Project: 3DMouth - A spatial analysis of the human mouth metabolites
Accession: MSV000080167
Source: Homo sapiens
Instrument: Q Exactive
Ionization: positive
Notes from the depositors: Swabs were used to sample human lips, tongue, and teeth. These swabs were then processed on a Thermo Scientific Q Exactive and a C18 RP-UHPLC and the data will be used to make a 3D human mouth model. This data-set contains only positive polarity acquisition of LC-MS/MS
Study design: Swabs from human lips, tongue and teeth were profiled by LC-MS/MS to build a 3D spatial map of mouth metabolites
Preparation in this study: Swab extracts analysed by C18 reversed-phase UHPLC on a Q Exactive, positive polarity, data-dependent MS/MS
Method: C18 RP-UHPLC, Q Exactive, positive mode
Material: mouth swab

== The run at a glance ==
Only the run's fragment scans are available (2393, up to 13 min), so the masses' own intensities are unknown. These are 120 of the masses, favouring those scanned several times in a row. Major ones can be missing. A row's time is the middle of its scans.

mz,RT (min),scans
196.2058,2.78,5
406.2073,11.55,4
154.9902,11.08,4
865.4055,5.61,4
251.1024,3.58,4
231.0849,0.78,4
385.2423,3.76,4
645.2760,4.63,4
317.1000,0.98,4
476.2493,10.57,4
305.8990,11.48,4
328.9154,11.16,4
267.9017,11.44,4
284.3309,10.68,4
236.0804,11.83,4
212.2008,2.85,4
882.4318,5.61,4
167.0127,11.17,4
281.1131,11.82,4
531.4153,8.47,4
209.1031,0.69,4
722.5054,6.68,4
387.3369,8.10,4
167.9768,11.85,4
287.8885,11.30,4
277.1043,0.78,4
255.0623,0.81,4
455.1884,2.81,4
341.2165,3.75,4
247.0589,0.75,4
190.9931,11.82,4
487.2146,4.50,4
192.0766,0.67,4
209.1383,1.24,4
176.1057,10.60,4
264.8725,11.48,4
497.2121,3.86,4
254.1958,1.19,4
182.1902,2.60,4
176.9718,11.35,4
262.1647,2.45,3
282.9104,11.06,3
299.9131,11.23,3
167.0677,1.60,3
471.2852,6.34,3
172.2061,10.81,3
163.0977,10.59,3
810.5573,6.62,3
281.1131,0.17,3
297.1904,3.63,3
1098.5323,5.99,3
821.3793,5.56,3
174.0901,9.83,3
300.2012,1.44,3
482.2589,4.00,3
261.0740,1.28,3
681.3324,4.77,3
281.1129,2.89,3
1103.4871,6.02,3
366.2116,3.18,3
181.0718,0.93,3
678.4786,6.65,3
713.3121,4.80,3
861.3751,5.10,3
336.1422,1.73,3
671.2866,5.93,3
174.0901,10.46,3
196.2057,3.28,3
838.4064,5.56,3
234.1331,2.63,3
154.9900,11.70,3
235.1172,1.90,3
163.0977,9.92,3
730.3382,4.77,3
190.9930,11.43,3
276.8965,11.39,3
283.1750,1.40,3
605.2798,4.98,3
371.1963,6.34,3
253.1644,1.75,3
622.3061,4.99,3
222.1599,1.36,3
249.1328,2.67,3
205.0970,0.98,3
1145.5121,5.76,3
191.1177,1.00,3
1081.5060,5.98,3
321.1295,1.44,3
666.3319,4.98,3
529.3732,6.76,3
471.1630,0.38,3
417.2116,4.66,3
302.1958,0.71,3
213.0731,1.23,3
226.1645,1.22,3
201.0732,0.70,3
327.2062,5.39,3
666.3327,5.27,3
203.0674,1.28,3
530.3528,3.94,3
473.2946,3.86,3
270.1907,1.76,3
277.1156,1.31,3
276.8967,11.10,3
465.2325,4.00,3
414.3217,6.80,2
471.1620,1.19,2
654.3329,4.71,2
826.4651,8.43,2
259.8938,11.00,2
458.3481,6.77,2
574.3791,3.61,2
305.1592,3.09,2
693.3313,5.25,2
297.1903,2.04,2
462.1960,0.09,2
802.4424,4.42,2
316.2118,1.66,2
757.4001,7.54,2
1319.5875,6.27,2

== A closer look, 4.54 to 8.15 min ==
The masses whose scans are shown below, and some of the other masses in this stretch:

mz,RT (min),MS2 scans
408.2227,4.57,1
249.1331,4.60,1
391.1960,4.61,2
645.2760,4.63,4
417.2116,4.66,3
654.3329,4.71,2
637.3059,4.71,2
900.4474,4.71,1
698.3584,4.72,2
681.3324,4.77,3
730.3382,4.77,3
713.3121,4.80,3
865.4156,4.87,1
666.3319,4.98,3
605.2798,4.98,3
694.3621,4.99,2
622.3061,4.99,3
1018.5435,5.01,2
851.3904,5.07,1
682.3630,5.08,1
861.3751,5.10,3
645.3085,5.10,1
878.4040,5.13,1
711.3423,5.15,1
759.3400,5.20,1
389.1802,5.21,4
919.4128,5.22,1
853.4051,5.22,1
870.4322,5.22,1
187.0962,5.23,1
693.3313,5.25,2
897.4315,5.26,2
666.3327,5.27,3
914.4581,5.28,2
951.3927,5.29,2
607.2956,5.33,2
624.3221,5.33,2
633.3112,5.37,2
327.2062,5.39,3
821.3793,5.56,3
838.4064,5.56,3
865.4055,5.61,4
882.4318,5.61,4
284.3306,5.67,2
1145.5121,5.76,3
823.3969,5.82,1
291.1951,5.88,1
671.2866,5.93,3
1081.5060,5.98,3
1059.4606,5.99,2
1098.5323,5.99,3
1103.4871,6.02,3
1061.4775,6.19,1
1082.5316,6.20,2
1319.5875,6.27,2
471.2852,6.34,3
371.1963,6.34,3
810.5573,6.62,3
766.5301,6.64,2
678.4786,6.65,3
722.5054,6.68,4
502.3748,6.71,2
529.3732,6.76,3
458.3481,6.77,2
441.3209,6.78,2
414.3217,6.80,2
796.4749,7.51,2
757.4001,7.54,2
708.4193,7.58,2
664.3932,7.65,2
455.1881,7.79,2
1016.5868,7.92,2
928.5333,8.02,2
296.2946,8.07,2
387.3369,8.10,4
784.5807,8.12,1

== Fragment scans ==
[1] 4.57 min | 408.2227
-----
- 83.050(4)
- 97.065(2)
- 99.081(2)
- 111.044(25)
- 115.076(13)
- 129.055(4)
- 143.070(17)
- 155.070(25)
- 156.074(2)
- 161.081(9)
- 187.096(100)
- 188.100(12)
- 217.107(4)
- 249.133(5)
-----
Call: Likely formula C18H30O9 ([M+NH4]+, ion C18H34NO9+). Estimated probability 0.99.
Assigned peaks:
111.044 C6H7O2+
115.076 C6H11O2+
129.055 C6H9O3+
143.070 C7H11O3+
161.081 C7H13O4+
187.096 C9H15O4+
217.107 C10H17O5+
249.133 C11H21O6+
Possible structures for C18H30O9 [M+NH4]+ (probability):
COC(=O)CCCCC(=O)OCCOCCOC(=O)CCCCC(=O)OC (in silico), p=0.16
CCCC(C(=O)OC)C(=O)OCCOCCOC(=O)C(CCC)C(=O)OC, p=0.05
COC(=O)C(C(=O)OCCOCCOC(=O)C(C(=O)OC)C(C)C)C(C)C, p=0.05
none of these, p=0.74

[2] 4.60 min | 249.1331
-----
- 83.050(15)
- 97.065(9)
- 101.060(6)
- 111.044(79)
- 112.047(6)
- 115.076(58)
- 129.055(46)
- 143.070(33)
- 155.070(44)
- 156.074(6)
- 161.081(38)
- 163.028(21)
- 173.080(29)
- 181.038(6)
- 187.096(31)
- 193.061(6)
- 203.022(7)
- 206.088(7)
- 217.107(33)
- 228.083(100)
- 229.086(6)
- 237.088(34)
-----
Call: Likely formula C11H20O6 ([M+H]+, ion C11H21O6+). Estimated probability 0.94.
Assigned peaks:
83.050 C5H7O+
97.065 C6H9O+
101.060 C5H9O2+
111.044 C6H7O2+
115.076 C6H11O2+
129.055 C6H9O3+
143.070 C7H11O3+
161.081 C7H13O4+ (C4H8O2 lost)
187.096 C9H15O4+ (C2H6O2 lost)
217.107 C10H17O5+ (CH4O lost)
Possible structures for C11H20O6 [M+H]+ (probability):
6-O-[2-(2-hydroxyethoxy)ethyl] 1-O-methyl hexanedioate, COC(=O)CCCCC(=O)OCCOCCO (in silico), p=0.13
O=C(O)CCCCCC(=O)OCCOCCO (in silico), p=0.04
none of these, p=0.83

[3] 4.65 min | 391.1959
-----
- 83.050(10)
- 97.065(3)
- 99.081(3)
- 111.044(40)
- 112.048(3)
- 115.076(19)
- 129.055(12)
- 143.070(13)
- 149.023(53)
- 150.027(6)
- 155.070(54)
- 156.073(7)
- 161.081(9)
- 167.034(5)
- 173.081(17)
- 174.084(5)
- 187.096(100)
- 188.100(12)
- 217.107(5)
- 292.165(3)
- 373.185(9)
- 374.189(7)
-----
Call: Elutes with scan 1, and together they fit one molecule, C18H30O9, as [M+NH4]+ there and [M+H]+ here. The ion is then C18H31O9+.
Assigned peaks:
83.050 C5H7O+
111.044 C6H7O2+
115.076 C6H11O2+
129.055 C6H9O3+
143.070 C7H11O3+
149.023 C8H5O3+
161.081 C7H13O4+
167.034 C8H7O4+
187.096 C9H15O4+
217.107 C10H17O5+
373.185 C18H29O8+ (H2O lost)
Possible structures for C18H30O9 [M+H]+ (probability):
COC(=O)CCCCC(=O)OCCOCCOC(=O)CCCCC(=O)OC (in silico), p=0.16
CCCC(C(=O)OC)C(=O)OCCOCCOC(=O)C(CCC)C(=O)OC, p=0.08
COC(=O)C(C(=O)OCCOCCOC(=O)C(C(=O)OC)C(C)C)C(C)C, p=0.05
CCC(C)(C(=O)OC)C(=O)OCCOCCOC(=O)C(C)(CC)C(=O)OC, p=0.04
none of these, p=0.67

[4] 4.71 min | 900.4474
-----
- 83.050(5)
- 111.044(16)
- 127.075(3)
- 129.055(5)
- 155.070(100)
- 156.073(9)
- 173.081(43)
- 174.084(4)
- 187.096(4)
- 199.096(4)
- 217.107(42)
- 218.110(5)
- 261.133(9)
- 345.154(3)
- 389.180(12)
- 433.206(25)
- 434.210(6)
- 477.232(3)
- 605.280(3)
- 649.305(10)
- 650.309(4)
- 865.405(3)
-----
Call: Likely formula C40H66O21 ([M+NH4]+, ion C40H70NO21+). Estimated probability 0.85.
Assigned peaks:
83.050 C5H7O+
111.044 C6H7O2+
129.055 C6H9O3+
217.107 C10H17O5+
261.133 C12H21O6+
649.305 C30H49O15+

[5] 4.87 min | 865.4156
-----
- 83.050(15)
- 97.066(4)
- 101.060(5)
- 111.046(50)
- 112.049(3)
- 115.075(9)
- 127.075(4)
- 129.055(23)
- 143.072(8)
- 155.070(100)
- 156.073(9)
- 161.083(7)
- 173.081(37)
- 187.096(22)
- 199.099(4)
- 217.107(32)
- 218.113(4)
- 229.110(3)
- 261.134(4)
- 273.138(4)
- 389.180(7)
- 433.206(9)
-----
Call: Best ion formula, uncertain: C40H65O20+. Estimated probability 0.81.
Assigned peaks:
83.050 C5H7O+
101.060 C5H9O2+
111.046 C6H7O2+
115.075 C6H11O2+
127.075 C7H11O2+
129.055 C6H9O3+
143.072 C7H11O3+
161.083 C7H13O4+
187.096 C9H15O4+
217.107 C10H17O5+
389.180 C18H29O9+

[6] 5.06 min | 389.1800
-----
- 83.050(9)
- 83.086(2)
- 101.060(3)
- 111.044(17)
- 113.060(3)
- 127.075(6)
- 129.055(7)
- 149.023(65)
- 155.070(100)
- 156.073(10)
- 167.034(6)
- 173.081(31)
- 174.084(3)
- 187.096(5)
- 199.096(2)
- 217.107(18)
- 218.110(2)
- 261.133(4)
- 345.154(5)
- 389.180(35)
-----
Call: Tentatively 1,4,7,14,17-pentaoxacyclotricosane-8,13,18,23-tetrone, O=C1CCCCC(=O)OCCOC(=O)CCCCC(=O)OCCOCCO1 (C18H28O9, [M+H]+). Estimated probability 0.65.
Assigned peaks:
83.050 C5H7O+
111.044 C6H7O2+
127.075 C7H11O2+
129.055 C6H9O3+
149.023 C8H5O3+
167.034 C8H7O4+
187.096 C9H15O4+
217.107 C10H17O5+
345.154 C16H25O8+ (C2H4O lost)
389.180 C18H29O9+ precursor
Possible structures for C18H28O9 [M+H]+ (probability):
1,4,7,14,17-pentaoxacyclotricosane-8,13,18,23-tetrone, O=C1CCCCC(=O)OCCOC(=O)CCCCC(=O)OCCOCCO1, p=0.65
none of these, p=0.35

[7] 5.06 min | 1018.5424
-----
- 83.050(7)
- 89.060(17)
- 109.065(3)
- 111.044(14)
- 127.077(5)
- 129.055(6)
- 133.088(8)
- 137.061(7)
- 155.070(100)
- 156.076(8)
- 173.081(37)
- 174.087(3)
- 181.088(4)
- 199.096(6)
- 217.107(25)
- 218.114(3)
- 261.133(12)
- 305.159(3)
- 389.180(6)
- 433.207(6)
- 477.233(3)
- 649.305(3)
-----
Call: Best ion formula, uncertain: C46H84NO23+. Estimated probability 0.58.
Assigned peaks:
83.050 C5H7O+
89.060 C4H9O2+
111.044 C6H7O2+
127.077 C7H11O2+
129.055 C6H9O3+
133.088 C6H13O3+
137.061 C8H9O2+
199.096 C10H15O4+
217.107 C10H17O5+
261.133 C12H21O6+
389.180 C18H29O9+

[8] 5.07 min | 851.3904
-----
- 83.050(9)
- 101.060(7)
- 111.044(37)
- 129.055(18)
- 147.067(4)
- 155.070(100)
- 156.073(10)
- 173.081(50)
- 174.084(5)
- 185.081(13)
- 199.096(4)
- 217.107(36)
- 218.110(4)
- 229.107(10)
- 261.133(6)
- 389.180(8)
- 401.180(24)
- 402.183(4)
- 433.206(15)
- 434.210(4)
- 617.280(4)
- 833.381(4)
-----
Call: Best ion formula, uncertain: C39H63O20+. Estimated probability 0.69.
Assigned peaks:
83.050 C5H7O+
101.060 C5H9O2+
111.044 C6H7O2+
129.055 C6H9O3+
185.081 C9H13O4+
217.107 C10H17O5+
229.107 C11H17O5+
261.133 C12H21O6+
617.280 C29H45O14+
833.381 C39H61O19+ (H2O lost)

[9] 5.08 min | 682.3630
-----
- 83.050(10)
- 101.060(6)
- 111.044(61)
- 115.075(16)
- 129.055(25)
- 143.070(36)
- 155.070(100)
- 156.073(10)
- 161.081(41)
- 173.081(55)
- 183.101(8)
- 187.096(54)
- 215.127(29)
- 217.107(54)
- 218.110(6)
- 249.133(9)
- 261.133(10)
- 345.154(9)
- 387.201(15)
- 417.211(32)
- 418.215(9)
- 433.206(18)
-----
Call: Likely formula C31H52O15 ([M+NH4]+, ion C31H56NO15+). Estimated probability 0.82.
Assigned peaks:
83.050 C5H7O+
101.060 C5H9O2+
111.044 C6H7O2+
115.075 C6H11O2+
129.055 C6H9O3+
143.070 C7H11O3+
161.081 C7H13O4+
183.101 C10H15O3+
187.096 C9H15O4+
215.127 C11H19O4+
217.107 C10H17O5+
249.133 C11H21O6+
261.133 C12H21O6+
345.154 C16H25O8+
387.201 C19H31O8+
417.211 C20H33O9+
433.206 C20H33O10+

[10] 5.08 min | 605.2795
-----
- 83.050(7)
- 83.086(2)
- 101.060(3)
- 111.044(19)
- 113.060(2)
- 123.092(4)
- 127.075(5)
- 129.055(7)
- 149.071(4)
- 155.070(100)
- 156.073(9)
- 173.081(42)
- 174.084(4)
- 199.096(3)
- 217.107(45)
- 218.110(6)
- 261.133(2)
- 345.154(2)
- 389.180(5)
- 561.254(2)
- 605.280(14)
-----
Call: Likely formula C28H44O14 ([M+H]+, ion C28H45O14+). Estimated probability 0.71.
Assigned peaks:
83.050 C5H7O+
111.044 C6H7O2+
127.075 C7H11O2+
129.055 C6H9O3+
217.107 C10H17O5+
389.180 C18H29O9+
605.280 C28H45O14+ precursor

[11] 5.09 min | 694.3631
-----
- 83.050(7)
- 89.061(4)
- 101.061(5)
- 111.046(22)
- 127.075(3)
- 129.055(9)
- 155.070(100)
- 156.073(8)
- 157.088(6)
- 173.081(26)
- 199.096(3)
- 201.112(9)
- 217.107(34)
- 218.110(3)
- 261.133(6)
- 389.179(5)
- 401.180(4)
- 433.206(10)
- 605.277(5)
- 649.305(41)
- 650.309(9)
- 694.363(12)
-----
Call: Neutral losses: C2H7N to 649.305. Ranked ion formulas (unconfirmed): C32H56NO15+, score 0.27. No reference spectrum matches.

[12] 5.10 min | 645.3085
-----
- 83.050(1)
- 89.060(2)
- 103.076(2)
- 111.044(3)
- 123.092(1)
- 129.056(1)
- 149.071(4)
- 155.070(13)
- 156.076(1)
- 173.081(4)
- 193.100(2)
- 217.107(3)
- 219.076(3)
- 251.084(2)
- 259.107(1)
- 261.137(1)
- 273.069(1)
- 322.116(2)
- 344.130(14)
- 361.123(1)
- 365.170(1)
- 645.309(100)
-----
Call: Likely formula C29H50O14 ([M+Na]+, ion C29H50NaO14+). Another ion of the same compound would help confirm this. Estimated probability 0.82.
Assigned peaks:
83.050 C5H7O+
89.060 C4H9O2+
103.076 C5H11O2+
111.044 C6H7O2+
129.056 C6H9O3+
645.309 C29H50NaO14+ precursor

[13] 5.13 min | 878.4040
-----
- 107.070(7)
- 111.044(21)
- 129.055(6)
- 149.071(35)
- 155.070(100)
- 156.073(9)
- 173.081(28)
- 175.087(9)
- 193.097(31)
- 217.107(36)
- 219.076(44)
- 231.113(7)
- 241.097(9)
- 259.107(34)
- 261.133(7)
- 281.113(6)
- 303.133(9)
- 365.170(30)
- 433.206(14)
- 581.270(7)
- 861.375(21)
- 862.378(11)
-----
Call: Best ion formula, uncertain: C41H60N5O16+. Estimated probability 0.58.
Assigned peaks:
107.070 C4H11O3+
111.044 C6H7O2+
129.055 C6H9O3+
149.071 C8H9N2O+
175.087 C10H11N2O+
193.097 C10H13N2O2+
219.076 C11H11N2O3+
231.113 C13H15N2O2+
241.097 C14H13N2O2+
861.375 C41H57N4O16+ (NH3 lost)
862.378 C40H56N5O16+ (CH4 lost)

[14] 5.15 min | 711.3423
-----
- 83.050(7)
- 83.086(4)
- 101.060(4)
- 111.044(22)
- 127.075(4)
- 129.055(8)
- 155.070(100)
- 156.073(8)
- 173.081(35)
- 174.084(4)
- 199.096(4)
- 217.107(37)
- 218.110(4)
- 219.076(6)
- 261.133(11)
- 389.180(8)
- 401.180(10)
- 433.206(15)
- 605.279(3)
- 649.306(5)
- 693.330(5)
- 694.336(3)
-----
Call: Best ion formula, uncertain: C32H55O17+. Estimated probability 0.55.
Assigned peaks:
83.050 C5H7O+
111.044 C6H7O2+
127.075 C7H11O2+
129.055 C6H9O3+
217.107 C10H17O5+
261.133 C12H21O6+
401.180 C19H29O9+
433.206 C20H33O10+
649.306 C30H49O15+ (C2H6O2 lost)
693.330 C32H53O16+ (H2O lost)

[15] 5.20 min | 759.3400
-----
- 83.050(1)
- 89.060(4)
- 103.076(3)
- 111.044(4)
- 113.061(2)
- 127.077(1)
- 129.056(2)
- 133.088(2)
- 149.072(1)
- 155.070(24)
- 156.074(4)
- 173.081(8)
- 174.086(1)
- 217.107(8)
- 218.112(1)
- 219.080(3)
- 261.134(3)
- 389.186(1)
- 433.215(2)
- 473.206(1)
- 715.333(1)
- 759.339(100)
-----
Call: Likely formula C34H56O17 ([M+Na]+, ion C34H56NaO17+). Another ion of the same compound would help confirm this. Estimated probability 0.76.
Assigned peaks:
83.050 C5H7O+
89.060 C4H9O2+
103.076 C5H11O2+
111.044 C6H7O2+
113.061 C6H9O2+
129.056 C6H9O3+
133.088 C6H13O3+
433.215 C22H34NaO7+
759.339 C34H56NaO17+ precursor

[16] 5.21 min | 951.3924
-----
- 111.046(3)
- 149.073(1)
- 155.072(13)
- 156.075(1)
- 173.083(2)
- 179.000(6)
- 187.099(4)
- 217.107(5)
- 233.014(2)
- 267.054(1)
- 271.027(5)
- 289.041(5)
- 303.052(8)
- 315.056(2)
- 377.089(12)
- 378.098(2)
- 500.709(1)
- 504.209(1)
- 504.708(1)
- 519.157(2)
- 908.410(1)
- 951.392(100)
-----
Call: Low-mass fragments fit 111.046 C6H7O2+. No formula scored well. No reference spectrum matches.

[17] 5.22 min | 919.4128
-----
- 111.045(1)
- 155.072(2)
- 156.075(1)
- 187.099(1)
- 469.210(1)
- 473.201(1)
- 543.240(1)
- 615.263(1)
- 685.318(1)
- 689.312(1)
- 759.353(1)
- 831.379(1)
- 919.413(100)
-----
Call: Likely formula C41H68O21 ([M+Na]+, ion C41H68NaO21+). Another ion of the same compound would help confirm this. Estimated probability 0.84.
Assigned peaks:
111.045 C6H7O2+
685.318 C26H53O20+
689.312 C25H53O21+
919.413 C41H68NaO21+ precursor

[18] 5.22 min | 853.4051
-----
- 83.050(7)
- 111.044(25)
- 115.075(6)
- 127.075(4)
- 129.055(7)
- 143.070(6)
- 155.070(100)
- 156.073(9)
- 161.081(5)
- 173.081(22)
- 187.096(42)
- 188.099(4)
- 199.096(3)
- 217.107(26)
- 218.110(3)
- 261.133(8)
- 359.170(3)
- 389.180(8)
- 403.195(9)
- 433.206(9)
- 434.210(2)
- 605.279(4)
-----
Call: Best ion formula, uncertain: C39H65O20+. Estimated probability 0.54.
Assigned peaks:
83.050 C5H7O+
111.044 C6H7O2+
115.075 C6H11O2+
129.055 C6H9O3+
143.070 C7H11O3+
161.081 C7H13O4+
187.096 C9H15O4+
217.107 C10H17O5+
261.133 C12H21O6+
605.279 C28H45O14+
Possible structures for C39H64O20 [M+H]+ (probability):
COC(=O)CCCCC(=O)OCCOCCOC(=O)CCCCC(=O)OCCOCCOC(=O)CCCCC(=O)OCCOCCOC(=O)CCCCC(=O)OCCO (in silico), p=0.11
none of these, p=0.89

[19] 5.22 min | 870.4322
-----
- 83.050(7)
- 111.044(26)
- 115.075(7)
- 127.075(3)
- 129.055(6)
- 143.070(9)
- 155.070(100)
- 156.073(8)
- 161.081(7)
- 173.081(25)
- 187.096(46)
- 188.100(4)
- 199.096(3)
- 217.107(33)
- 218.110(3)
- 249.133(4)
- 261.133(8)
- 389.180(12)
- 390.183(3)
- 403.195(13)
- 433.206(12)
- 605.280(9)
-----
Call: Likely formula C39H64O20 ([M+NH4]+, ion C39H68NO20+). Estimated probability 0.77.
Assigned peaks:
83.050 C5H7O+
111.044 C6H7O2+
115.075 C6H11O2+
129.055 C6H9O3+
143.070 C7H11O3+
161.081 C7H13O4+
187.096 C9H15O4+
217.107 C10H17O5+
249.133 C11H21O6+
261.133 C12H21O6+
605.280 C28H45O14+
Possible structures for C39H64O20 [M+NH4]+ (probability):
COC(=O)CCCCC(=O)OCCOCCOC(=O)CCCCC(=O)OCCOCCOC(=O)CCCCC(=O)OCCOCCOC(=O)CCCCC(=O)OCCO (in silico), p=0.13
none of these, p=0.87

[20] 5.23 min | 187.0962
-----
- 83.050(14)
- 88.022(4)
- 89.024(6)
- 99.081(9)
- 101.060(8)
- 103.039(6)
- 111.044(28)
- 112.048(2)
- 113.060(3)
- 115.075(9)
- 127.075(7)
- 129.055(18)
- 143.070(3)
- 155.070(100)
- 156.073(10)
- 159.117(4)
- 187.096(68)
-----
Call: The ion is C9H15O4+. May be an in-source fragment. Estimated probability 0.99.
Assigned peaks:
83.050 C5H7O+
89.024 C3H5O3+ (C6H10O lost)
99.081 C6H11O+ (C3H4O3 lost)
101.060 C5H9O2+ (C4H6O2 lost)
103.039 C4H7O3+ (C5H8O lost)
111.044 C6H7O2+ (C3H8O2 lost)
115.075 C6H11O2+ (C3H4O2 lost)
127.075 C7H11O2+ (C2H4O2 lost)
129.055 C6H9O3+ (C3H6O lost)
187.096 C9H15O4+ precursor

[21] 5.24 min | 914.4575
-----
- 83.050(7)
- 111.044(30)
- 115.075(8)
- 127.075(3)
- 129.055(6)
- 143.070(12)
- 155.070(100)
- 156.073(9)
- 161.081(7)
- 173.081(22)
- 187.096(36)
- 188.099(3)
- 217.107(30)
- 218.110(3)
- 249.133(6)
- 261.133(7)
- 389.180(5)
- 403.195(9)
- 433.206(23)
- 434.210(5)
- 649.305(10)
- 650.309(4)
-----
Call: Appears at about the same time as scan 17, and together they fit one molecule, C41H68O21, as [M+Na]+ there and [M+NH4]+ here. So this ion is probably C41H72NO21+.
Assigned peaks:
83.050 C5H7O+
111.044 C6H7O2+
115.075 C6H11O2+
129.055 C6H9O3+
143.070 C7H11O3+
161.081 C7H13O4+
187.096 C9H15O4+
217.107 C10H17O5+
249.133 C11H21O6+
261.133 C12H21O6+
649.305 C30H49O15+

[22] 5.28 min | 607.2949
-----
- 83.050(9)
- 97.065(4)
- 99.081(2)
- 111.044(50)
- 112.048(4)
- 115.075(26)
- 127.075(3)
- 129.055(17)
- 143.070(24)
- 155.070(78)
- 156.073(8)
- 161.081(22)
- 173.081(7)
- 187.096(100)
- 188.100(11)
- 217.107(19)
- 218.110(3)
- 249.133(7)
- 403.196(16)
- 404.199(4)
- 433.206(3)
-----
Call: Likely formula C28H46O14 ([M+H]+, ion C28H47O14+). Estimated probability 0.94.
Assigned peaks:
83.050 C5H7O+
97.065 C6H9O+
111.044 C6H7O2+
115.075 C6H11O2+
129.055 C6H9O3+
143.070 C7H11O3+
161.081 C7H13O4+
187.096 C9H15O4+
217.107 C10H17O5+
249.133 C11H21O6+
403.196 C19H31O9+
Possible structures for C28H46O14 [M+H]+ (probability):
COC(=O)CCCCC(=O)OCCOCCOC(=O)CCCCC(=O)OCCOCCOC(=O)CCCCC(=O)OC (in silico), p=0.12
none of these, p=0.88

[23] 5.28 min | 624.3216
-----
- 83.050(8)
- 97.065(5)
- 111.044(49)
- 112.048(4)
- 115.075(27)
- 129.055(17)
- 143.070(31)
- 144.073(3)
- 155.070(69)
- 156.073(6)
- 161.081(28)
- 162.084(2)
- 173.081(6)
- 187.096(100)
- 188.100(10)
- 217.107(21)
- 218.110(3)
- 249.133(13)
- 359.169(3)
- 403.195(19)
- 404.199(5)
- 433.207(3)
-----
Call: Comes out with scan 22, and the two masses fit one molecule, C28H46O14, as [M+H]+ there and [M+NH4]+ here. That would make the ion C28H50NO14+.
Assigned peaks:
83.050 C5H7O+
97.065 C6H9O+
111.044 C6H7O2+
115.075 C6H11O2+
129.055 C6H9O3+
143.070 C7H11O3+
161.081 C7H13O4+
187.096 C9H15O4+
217.107 C10H17O5+
249.133 C11H21O6+
403.195 C19H31O9+

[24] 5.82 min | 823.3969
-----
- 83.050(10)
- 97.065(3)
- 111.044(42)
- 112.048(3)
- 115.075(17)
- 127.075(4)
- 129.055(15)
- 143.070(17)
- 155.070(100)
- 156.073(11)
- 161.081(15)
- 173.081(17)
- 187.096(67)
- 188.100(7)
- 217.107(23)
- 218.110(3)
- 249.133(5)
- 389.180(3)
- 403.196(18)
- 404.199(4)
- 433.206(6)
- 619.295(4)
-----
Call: Best ion formula, uncertain: C38H63O19+. Another ion of the same compound would help confirm this. Estimated probability 0.66.
Assigned peaks:
83.050 C5H7O+
111.044 C6H7O2+
115.075 C6H11O2+
129.055 C6H9O3+
143.070 C7H11O3+
161.081 C7H13O4+
187.096 C9H15O4+
217.107 C10H17O5+
249.133 C11H21O6+

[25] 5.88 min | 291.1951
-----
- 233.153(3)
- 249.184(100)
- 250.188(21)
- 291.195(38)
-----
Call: The ion is C18H27O3+. Estimated probability 0.99.
Assigned peaks:
249.184 C16H25O2+ (C2H2O lost)
291.195 C18H27O3+ precursor

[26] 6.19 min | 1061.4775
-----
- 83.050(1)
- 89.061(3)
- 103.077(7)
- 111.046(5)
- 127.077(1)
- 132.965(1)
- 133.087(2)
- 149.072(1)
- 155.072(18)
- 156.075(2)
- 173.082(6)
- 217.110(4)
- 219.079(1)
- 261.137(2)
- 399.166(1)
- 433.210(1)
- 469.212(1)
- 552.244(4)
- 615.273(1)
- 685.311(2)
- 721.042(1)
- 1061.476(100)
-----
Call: Low-mass fragments fit 127.077 C7H11O2+, 89.061 C4H9O2+. Often a marker: 89.061 (polyethylene glycol unit); isomers are possible. No formula scored well. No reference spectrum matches.

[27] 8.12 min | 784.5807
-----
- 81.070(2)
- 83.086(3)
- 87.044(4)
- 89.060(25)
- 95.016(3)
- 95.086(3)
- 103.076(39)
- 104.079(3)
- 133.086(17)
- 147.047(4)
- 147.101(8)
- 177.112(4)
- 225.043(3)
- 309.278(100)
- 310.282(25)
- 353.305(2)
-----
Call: Likely formula C40H78O13 ([M+NH4]+, ion C40H82NO13+). Estimated probability 0.80.
Assigned peaks:
87.044 C4H7O2+
89.060 C4H9O2+
103.076 C5H11O2+
133.086 C6H13O3+
147.101 C7H15O3+
177.112 C8H17O4+
309.278 C20H37O2+
Possible structures for C40H78O13 [M+NH4]+ (probability):
CCCCCCCCC=CCCCCCCCC(=O)OCCOCCOCCOCCOCCOCCOCCOCCOCCOCCOCCO (in silico), p=0.11
none of these, p=0.89

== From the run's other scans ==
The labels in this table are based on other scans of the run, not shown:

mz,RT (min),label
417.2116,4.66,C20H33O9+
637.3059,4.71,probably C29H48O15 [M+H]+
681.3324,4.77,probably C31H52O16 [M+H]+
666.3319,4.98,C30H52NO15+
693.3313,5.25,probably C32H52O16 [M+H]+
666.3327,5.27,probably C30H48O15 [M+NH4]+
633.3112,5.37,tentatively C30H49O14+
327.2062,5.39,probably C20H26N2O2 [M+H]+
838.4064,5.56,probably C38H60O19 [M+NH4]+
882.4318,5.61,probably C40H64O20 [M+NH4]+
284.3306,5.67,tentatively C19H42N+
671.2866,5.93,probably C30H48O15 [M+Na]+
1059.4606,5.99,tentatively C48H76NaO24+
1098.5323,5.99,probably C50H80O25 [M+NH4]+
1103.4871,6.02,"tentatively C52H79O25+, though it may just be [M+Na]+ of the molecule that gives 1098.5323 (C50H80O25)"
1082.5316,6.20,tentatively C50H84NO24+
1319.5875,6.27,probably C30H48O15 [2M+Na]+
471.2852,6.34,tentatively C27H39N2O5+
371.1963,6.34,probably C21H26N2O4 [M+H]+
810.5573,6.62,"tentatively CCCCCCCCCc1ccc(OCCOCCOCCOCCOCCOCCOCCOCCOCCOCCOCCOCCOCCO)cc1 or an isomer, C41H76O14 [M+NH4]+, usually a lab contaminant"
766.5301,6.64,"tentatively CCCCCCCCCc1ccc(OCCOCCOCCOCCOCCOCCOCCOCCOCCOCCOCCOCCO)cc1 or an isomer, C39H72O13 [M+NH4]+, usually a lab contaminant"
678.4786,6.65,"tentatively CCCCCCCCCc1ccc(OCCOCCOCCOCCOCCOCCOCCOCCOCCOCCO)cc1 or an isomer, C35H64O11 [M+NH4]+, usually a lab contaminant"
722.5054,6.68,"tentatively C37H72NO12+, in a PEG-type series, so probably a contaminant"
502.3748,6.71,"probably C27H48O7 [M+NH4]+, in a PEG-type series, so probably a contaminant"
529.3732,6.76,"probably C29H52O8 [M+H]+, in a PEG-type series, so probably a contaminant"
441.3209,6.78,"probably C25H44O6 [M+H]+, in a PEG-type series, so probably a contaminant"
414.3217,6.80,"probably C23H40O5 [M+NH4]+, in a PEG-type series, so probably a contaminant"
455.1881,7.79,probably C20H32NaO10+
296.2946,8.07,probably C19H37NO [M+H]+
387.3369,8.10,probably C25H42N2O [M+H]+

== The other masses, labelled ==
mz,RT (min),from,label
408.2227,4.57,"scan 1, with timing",probably [M+NH4]+ of the molecule that gives 391.1960 (C18H30O9)
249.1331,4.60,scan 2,probably C11H20O6 [M+H]+
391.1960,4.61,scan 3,probably C18H30O9 [M+H]+
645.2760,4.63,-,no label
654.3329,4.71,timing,probably [M+NH4]+ of the molecule that gives 637.3059 (C29H48O15)
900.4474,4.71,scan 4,probably C40H66O21 [M+NH4]+
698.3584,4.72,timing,probably [M+NH4]+ of the molecule that gives 681.3324 (C31H52O16)
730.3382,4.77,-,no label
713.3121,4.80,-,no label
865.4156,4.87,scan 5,tentatively C40H65O20+
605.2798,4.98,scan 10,probably C28H44O14 [M+H]+
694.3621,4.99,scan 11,no label
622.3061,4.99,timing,probably [M+NH4]+ of the molecule that gives 605.2798 (C28H44O14)
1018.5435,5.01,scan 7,"tentatively C46H84NO23+, in a PEG-type series, so probably a contaminant"
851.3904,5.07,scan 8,tentatively C39H63O20+
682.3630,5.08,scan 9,probably C31H52O15 [M+NH4]+
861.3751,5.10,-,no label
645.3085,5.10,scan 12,probably C29H50O14 [M+Na]+
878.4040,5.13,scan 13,tentatively C41H60N5O16+
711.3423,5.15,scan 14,tentatively C32H55O17+
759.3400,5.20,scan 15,probably C34H56O17 [M+Na]+
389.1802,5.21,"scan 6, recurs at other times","tentatively 1,4,7,14,17-pentaoxacyclotricosane-8,13,18,23-tetrone, C18H28O9 [M+H]+, usually a lab contaminant (perhaps background, or a peak's tail)"
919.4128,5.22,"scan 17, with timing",probably [M+Na]+ of the molecule that gives 914.4581 (C41H68O21)
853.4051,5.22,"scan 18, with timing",probably [M+H]+ of the molecule that gives 870.4322 (C39H64O20)
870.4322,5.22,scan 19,probably C39H64O20 [M+NH4]+
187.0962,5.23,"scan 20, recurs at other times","C9H15O4+ (perhaps background, or a peak's tail)"
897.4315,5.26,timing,probably [M+H]+ of the molecule that gives 914.4581 (C41H68O21)
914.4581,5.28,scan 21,probably C41H68O21 [M+NH4]+
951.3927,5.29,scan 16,no label
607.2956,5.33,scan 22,probably C28H46O14 [M+H]+
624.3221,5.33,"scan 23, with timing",probably [M+NH4]+ of the molecule that gives 607.2956 (C28H46O14)
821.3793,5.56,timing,probably [M+H]+ of the molecule that gives 838.4064 (C38H60O19)
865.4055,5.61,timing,probably [M+H]+ of the molecule that gives 882.4318 (C40H64O20)
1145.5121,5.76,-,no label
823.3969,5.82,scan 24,tentatively C38H63O19+
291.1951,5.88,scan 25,C18H27O3+
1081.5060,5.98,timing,probably [M+H]+ of the molecule that gives 1098.5323 (C50H80O25)
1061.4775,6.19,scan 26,no label
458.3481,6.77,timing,"probably [M+NH4]+ of the molecule that gives 441.3209 (C25H44O6), in a PEG-type series, so probably a contaminant"
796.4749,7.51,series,"probably an ethoxylated polymer, one of a series with steps of C2H4O"
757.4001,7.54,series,"probably an ethoxylated polymer, one of a series with steps of C2H4O"
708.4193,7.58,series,"probably an ethoxylated polymer, one of a series with steps of C2H4O"
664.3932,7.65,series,"probably an ethoxylated polymer, one of a series with steps of C2H4O"
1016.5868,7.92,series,"probably an ethoxylated polymer, one of a series with steps of C2H4O"
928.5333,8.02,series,"probably an ethoxylated polymer, one of a series with steps of C2H4O"
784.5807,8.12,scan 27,probably C40H78O13 [M+NH4]+

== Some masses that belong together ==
- At 4.61 min, 2 masses probably come from one molecule, C18H30O9: 391.1960 [M+H]+ and 408.2227 [M+NH4]+.
- At 4.71 min, 2 masses probably come from one molecule, C29H48O15: 637.3059 [M+H]+ and 654.3329 [M+NH4]+.
- At 4.77 min, 2 masses probably come from one molecule, C31H52O16: 681.3324 [M+H]+ and 698.3584 [M+NH4]+.
- At 4.98 min, 2 masses probably come from one molecule, C28H44O14: 605.2798 [M+H]+ and 622.3061 [M+NH4]+.
- At 5.22 min, 2 masses probably come from one molecule, C39H64O20: 870.4322 [M+NH4]+ and 853.4051 [M+H]+.
- At 5.28 min, 3 masses probably come from one molecule, C41H68O21: 914.4581 [M+NH4]+, 897.4315 [M+H]+ and 919.4128 [M+Na]+.
- At 5.33 min, 2 masses probably come from one molecule, C28H46O14: 607.2956 [M+H]+ and 624.3221 [M+NH4]+.
- At 5.56 min, 2 masses probably come from one molecule, C38H60O19: 838.4064 [M+NH4]+ and 821.3793 [M+H]+.
- At 5.61 min, 2 masses probably come from one molecule, C40H64O20: 882.4318 [M+NH4]+ and 865.4055 [M+H]+.
- At 5.99 min, 2 masses probably come from one molecule, C50H80O25: 1098.5323 [M+NH4]+ and 1081.5060 [M+H]+.
- At 6.78 min, 2 masses probably come from one molecule, C25H44O6, in a PEG-type series, so probably a contaminant: 441.3209 [M+H]+ and 458.3481 [M+NH4]+.